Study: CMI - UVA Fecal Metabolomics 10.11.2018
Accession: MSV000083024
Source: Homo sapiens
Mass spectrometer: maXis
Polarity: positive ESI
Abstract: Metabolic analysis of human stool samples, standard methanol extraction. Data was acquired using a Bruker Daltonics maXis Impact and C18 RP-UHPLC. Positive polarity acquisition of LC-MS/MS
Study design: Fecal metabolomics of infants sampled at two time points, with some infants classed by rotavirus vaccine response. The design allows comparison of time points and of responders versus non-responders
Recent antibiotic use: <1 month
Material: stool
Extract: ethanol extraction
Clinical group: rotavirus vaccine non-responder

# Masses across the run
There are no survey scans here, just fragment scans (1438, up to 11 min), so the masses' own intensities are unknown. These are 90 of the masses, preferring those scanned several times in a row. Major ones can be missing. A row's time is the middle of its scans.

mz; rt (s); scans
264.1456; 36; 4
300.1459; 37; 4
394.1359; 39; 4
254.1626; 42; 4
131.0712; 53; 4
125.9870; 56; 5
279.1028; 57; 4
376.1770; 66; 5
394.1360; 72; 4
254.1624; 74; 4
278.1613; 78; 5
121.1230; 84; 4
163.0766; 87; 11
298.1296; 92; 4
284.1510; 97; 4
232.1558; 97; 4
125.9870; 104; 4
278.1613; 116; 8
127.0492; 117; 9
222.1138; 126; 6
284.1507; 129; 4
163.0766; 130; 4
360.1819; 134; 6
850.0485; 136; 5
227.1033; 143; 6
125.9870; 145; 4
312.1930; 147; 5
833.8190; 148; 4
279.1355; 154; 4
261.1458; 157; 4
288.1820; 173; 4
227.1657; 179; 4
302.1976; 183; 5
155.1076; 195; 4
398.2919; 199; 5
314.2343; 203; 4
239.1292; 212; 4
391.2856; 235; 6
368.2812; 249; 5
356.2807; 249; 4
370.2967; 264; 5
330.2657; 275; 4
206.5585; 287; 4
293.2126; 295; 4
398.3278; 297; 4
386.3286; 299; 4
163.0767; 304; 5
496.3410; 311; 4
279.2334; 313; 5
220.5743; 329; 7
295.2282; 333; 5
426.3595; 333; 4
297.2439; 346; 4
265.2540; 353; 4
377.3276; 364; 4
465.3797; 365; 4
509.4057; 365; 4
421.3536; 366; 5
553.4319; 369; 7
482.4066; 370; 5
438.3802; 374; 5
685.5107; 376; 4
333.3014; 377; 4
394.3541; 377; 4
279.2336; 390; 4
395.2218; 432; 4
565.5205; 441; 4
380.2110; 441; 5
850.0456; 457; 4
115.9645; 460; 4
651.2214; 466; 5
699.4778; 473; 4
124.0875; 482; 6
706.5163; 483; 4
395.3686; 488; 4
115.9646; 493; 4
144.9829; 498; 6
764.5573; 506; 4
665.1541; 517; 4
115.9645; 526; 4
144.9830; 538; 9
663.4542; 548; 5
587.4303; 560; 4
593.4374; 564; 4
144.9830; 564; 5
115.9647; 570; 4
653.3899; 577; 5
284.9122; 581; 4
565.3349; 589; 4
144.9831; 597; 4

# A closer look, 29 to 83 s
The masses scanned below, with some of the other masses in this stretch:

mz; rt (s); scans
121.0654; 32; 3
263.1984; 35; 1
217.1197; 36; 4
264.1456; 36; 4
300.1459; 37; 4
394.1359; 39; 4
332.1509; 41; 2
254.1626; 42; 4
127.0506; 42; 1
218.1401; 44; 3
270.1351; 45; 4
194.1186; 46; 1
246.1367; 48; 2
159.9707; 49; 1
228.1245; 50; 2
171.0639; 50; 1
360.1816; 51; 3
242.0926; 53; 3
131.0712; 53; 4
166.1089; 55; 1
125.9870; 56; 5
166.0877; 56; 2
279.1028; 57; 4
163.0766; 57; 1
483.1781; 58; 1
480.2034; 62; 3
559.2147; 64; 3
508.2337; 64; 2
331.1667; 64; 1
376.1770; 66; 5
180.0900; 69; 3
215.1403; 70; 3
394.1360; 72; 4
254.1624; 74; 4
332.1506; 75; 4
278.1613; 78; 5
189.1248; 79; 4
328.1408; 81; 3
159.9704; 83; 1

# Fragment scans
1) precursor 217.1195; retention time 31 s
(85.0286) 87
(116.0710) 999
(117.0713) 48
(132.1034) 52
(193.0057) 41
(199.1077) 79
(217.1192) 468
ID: C9H17N2O4+; most likely C9H16N2O4 as [M+H]+. No structure assigned. Likely class: Carboxylic acids and derivatives.
Possible structures for C9H16N2O4 [M+H]+ (probability):
H-thr-pro-oh, CC(O)C(N)C(=O)N1CCCC1C(=O)O (0.49)
something else (0.51)
Annotated peaks:
217.1192 precursor
199.1077 C9H15N2O3+
132.1034 C6H14NO2+
116.0710 C5H10NO2+
85.0286 C4H5O2+

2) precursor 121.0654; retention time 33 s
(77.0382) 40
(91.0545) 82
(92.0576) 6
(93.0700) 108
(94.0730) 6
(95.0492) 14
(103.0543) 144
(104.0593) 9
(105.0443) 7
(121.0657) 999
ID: The ion is C8H9O+.
Annotated peaks:
121.0657 precursor
103.0543 C8H7+
95.0492 C6H7O+
93.0700 C7H9+
91.0545 C7H7+
77.0382 C6H5+

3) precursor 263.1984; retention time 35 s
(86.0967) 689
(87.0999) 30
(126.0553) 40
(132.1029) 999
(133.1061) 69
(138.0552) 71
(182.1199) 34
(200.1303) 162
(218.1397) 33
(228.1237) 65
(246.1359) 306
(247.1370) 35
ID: The ion is C12H27N2O4+. Likely class: Carboxylic acids and derivatives.
Annotated peaks:
200.1303 C10H18NO3+
138.0552 C7H8NO2+
132.1029 C6H14NO2+
86.0967 C5H12N+

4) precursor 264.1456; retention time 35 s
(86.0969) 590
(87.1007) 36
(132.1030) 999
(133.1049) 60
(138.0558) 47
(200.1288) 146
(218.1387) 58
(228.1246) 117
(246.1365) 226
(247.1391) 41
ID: C11H22NO6+; most likely C11H21NO6 as [M+H]+. No structure assigned. Likely class: Carboxylic acids and derivatives.
Possible structures for C11H21NO6 [M+H]+ (probability):
CC(C)CC(NCC(=O)C(O)C(O)CO)C(=O)O (0.08)
CC(C)CC(NC1OC(CO)C(O)C1O)C(=O)O (in silico) (0.03)
CC(C)CC(NC(=O)CC(O)C(O)CO)C(=O)O (in silico) (0.03)
something else (0.86)
Annotated peaks:
246.1365 C11H20NO5+
228.1246 C11H18NO4+
218.1387 C10H20NO4+
200.1288 C10H18NO3+
138.0558 C7H8NO2+
132.1030 C6H14NO2+
86.0969 C5H12N+

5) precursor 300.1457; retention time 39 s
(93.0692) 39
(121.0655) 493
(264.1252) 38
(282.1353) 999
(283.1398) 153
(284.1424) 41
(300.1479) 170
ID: C14H22NO6+; most likely C14H21NO6 as [M+H]+. No structure assigned.
Possible structures for C14H21NO6 [M+H]+ (probability):
Oc1ccc(CCNCC2(O)OCC(O)C(O)C2O)cc1 (in silico) (0.06)
OCC1OC(O)(CNCCc2ccc(O)cc2)C(O)C1O (in silico) (0.05)
something else (0.89)
Annotated peaks:
300.1479 precursor
282.1353 C14H20NO5+
121.0655 C8H9O+

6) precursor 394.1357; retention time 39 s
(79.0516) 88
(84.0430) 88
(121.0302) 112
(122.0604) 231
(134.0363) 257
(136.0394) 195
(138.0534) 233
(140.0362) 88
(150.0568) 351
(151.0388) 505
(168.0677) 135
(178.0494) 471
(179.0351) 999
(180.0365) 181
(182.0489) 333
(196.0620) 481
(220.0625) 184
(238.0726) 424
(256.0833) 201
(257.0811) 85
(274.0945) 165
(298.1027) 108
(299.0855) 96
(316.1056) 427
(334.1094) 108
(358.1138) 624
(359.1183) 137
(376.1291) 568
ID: Ion formula probably C15H24NO11+.
Possible structures for C15H23NO11 [M+H]+ (probability):
CC(=O)NC(C(O)CC(=O)C(=O)O)C(O)C(O)C(COC(C)=O)OC(C)=O (0.15)
CC(=O)NC1C(O)CC(O)(C(=O)O)OC1C(OC(C)=O)C(O)COC(C)=O (0.11)
CC(=O)NC1C(O)CC(O)(C(=O)O)OC1C(O)C(COC(C)=O)OC(C)=O (0.09)
something else (0.65)
Annotated peaks:
358.1138 C15H20NO9+
316.1056 C13H18NO8+
274.0945 C11H16NO7+
256.0833 C11H14NO6+
196.0620 C9H10NO4+
179.0351 C9H7O4+
151.0388 C8H7O3+
150.0568 C8H8NO2+
136.0394 C7H6NO2+
134.0363 C8H6O2+•
122.0604 C7H8NO+
121.0302 C7H5O2+

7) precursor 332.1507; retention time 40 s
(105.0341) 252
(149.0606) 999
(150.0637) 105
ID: Best structure, with high confidence: Diethylene glycol dibenzoate, O=C(OCCOCCOC(=O)c1ccccc1)c1ccccc1 (C18H18O5, [M+NH4]+). Likely class: Benzene and substituted derivatives.
Possible structures for C18H18O5 [M+NH4]+ (probability):
Diethylene glycol dibenzoate, O=C(OCCOCCOC(=O)c1ccccc1)c1ccccc1 (0.97)
something else (0.03)
Annotated peaks:
149.0606 C9H9O2+ (piece *CCOC(=O)c1ccccc1)
105.0341 C7H5O+ benzoyl

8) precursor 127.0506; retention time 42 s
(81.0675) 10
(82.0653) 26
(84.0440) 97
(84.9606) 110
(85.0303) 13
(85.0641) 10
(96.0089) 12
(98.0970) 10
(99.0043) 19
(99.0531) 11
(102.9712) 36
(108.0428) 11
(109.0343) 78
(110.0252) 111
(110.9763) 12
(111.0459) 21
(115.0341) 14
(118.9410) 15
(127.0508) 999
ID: C5H7N2O2+; most likely C5H6N2O2 as [M+H]+. No structure assigned.

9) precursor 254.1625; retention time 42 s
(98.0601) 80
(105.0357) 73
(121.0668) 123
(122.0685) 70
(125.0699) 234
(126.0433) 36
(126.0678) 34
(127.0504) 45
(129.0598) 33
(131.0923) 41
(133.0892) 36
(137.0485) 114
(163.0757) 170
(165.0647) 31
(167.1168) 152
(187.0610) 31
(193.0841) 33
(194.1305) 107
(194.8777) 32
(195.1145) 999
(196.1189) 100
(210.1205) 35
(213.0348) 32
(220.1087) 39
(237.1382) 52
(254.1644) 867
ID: [M+H]+ of C11H19N5O2; a weak lead is Verpacamide A, NC(N)=NCCCC1NC(=O)C2CCCN2C1=O or something close to it. Likely class: Carboxylic acids and derivatives. This scan alone may not settle the call.
Annotated peaks:
254.1644 precursor
195.1145 C10H15N2O2+
194.1305 C10H16N3O+
167.1168 C7H13N5+•
137.0485 C7H7NO2+•
127.0504 C5H7N2O2+
98.0601 C5H8NO+

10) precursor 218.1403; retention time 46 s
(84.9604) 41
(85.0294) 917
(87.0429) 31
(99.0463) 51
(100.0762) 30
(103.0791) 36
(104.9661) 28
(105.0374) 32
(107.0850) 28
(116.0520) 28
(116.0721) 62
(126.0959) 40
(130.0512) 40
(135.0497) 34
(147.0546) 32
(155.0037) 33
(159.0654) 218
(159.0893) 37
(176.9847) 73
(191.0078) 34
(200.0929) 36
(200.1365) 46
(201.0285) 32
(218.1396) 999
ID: The ion is C10H20NO4+.
Annotated peaks:
218.1396 precursor
159.0654 C7H11O4+
130.0512 C5H8NO3+
116.0721 C5H10NO2+
85.0294 C4H5O2+

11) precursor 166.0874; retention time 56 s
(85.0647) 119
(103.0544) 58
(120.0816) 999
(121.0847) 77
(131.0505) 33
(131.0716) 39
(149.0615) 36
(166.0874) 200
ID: The ion is C9H12NO2+. Likely class: Carboxylic acids and derivatives.
Annotated peaks:
166.0874 precursor
120.0816 C8H10N+
103.0544 C8H7+
85.0647 C5H9O+

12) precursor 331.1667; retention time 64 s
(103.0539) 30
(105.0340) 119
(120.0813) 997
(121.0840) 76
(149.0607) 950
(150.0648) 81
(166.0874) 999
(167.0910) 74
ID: The ion is C18H23N2O4+. Likely class: Carboxylic acids and derivatives.
Annotated peaks:
166.0874 C9H12NO2+
149.0607 C9H9O2+
120.0813 C8H10N+
105.0340 C7H5O+

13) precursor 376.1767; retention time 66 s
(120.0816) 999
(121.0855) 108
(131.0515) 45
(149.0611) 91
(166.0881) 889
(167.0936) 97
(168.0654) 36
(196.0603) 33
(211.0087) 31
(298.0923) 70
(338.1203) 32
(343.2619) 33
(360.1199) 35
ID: The ion is C20H26NO6+. Likely class: Carboxylic acids and derivatives.
Annotated peaks:
166.0881 C9H12NO2+
149.0611 C9H9O2+
120.0816 C8H10N+

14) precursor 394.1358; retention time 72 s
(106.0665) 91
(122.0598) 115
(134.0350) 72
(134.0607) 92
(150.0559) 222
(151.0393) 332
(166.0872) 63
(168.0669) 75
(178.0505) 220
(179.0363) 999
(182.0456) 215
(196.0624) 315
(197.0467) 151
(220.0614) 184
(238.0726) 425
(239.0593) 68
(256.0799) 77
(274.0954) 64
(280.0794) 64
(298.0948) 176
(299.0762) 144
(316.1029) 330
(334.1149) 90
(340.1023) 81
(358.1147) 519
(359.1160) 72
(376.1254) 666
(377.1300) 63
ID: C15H24NO11+; most likely C15H23NO11 as [M+H]+. No structure assigned.
Possible structures for C15H23NO11 [M+H]+ (probability):
CC(=O)NC1C(O)CC(O)(C(=O)O)OC1C(OC(C)=O)C(O)COC(C)=O (0.16)
CC(=O)NC1C(O)CC(O)(C(=O)O)OC1C(O)C(COC(C)=O)OC(C)=O (0.07)
CC(=O)NC(C(O)CC(=O)C(=O)O)C(O)C(OC(C)=O)C(O)COC(C)=O (0.04)
something else (0.73)
Annotated peaks:
376.1254 C15H22NO10+
358.1147 C15H20NO9+
334.1149 C13H20NO9+
316.1029 C13H18NO8+
299.0762 C13H15O8+
298.0948 C13H16NO7+
274.0954 C11H16NO7+
197.0467 C9H9O5+
196.0624 C9H10NO4+
182.0456 C8H8NO4+
178.0505 C9H8NO3+
168.0669 C8H10NO3+
166.0872 C9H12NO2+
151.0393 C8H7O3+
150.0559 C8H8NO2+
134.0607 C8H8NO+
122.0598 C7H8NO+
106.0665 C7H8N+

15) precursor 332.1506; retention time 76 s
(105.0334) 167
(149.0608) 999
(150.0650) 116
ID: Best structure, with high confidence: Diethylene glycol dibenzoate, O=C(OCCOCCOC(=O)c1ccccc1)c1ccccc1 (C18H18O5, [M+NH4]+). Likely class: Benzene and substituted derivatives.
Possible structures for C18H18O5 [M+NH4]+ (probability):
Diethylene glycol dibenzoate, O=C(OCCOCCOC(=O)c1ccccc1)c1ccccc1 (0.97)
something else (0.03)
Annotated peaks:
149.0608 C9H9O2+ (piece *CCOC(=O)c1ccccc1)
105.0334 C7H5O+ benzoyl

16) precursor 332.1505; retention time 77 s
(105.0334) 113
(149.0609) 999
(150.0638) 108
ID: Best structure, with high confidence: Diethylene glycol dibenzoate, O=C(OCCOCCOC(=O)c1ccccc1)c1ccccc1 (C18H18O5, [M+NH4]+). Likely class: Benzene and substituted derivatives.
Possible structures for C18H18O5 [M+NH4]+ (probability):
Diethylene glycol dibenzoate, O=C(OCCOCCOC(=O)c1ccccc1)c1ccccc1 (0.97)
something else (0.03)
Annotated peaks:
149.0609 C9H9O2+ (piece *CCOC(=O)c1ccccc1)
105.0334 C7H5O+ benzoyl

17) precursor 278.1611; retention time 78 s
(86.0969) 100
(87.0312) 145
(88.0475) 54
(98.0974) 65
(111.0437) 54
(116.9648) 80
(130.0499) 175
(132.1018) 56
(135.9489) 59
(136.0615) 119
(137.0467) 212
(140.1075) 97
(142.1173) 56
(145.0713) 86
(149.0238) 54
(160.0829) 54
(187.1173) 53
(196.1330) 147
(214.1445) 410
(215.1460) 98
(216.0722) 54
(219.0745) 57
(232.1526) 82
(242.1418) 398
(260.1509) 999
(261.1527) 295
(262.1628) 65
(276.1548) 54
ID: C12H24NO6+; most likely C12H23NO6 as [M+H]+. No structure assigned.
Annotated peaks:
260.1509 C12H22NO5+
214.1445 C11H20NO3+
196.1330 C11H18NO2+
149.0238 C8H5O3+
140.1075 C8H14NO+
136.0615 C4H10NO4+
132.1018 C6H14NO2+
130.0499 C5H8NO3+
111.0437 C6H7O2+
98.0974 C6H12N+
86.0969 C5H12N+

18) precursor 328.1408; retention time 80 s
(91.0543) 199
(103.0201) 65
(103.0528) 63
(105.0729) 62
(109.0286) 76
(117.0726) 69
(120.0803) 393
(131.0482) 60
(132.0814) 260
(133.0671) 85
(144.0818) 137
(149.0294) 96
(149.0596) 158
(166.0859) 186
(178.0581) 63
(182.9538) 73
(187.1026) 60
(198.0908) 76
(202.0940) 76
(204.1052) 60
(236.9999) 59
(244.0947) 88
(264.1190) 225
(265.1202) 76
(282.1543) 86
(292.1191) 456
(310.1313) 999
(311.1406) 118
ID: C15H22NO7+; most likely C15H21NO7 as [M+H]+. No structure assigned.
Possible structures for C15H21NO7 [M+H]+ (probability):
O=CC(NC(Cc1ccccc1)C(=O)O)C(O)C(O)C(O)CO (0.25)
something else (0.75)
Annotated peaks:
310.1313 C15H20NO6+
292.1191 C15H18NO5+
149.0596 C9H9O2+
144.0818 C10H10N+
132.0814 C9H10N+
120.0803 C8H10N+
109.0286 C6H5O2+
91.0543 C7H7+

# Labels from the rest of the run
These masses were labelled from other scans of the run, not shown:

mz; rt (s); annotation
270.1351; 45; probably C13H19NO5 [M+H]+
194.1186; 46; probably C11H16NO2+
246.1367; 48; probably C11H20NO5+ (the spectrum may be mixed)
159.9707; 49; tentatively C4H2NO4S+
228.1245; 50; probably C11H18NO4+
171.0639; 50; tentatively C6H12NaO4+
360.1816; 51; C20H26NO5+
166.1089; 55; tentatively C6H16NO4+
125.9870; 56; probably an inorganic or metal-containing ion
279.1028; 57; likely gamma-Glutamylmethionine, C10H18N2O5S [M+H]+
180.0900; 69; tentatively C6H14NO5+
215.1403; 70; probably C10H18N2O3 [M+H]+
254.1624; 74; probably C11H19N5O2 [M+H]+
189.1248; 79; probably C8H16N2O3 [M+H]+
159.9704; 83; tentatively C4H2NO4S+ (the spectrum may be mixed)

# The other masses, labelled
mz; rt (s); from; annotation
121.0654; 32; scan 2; C8H9O+
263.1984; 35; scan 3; C12H27N2O4+
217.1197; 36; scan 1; probably C9H16N2O4 [M+H]+
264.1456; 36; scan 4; probably C11H21NO6 [M+H]+
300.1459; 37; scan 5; probably C14H21NO6 [M+H]+
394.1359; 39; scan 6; tentatively C15H24NO11+
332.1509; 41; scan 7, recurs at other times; Diethylene glycol dibenzoate, C18H18O5 [M+NH4]+, usually a lab contaminant (perhaps background, or a peak's tail)
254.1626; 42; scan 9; tentatively Verpacamide A or an isomer, C11H19N5O2 [M+H]+
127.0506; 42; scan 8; probably C5H6N2O2 [M+H]+
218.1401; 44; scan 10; C10H20NO4+
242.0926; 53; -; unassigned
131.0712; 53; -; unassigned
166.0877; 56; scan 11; C9H12NO2+
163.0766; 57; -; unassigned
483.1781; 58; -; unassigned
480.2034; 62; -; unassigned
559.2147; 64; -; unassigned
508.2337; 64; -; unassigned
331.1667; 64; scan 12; C18H23N2O4+
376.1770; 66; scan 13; C20H26NO6+
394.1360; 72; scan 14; probably C15H23NO11 [M+H]+
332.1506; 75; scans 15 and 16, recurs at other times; Diethylene glycol dibenzoate, C18H18O5 [M+NH4]+, usually a lab contaminant (perhaps background, or a peak's tail)
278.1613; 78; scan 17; probably C12H23NO6 [M+H]+
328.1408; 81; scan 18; probably C15H21NO7 [M+H]+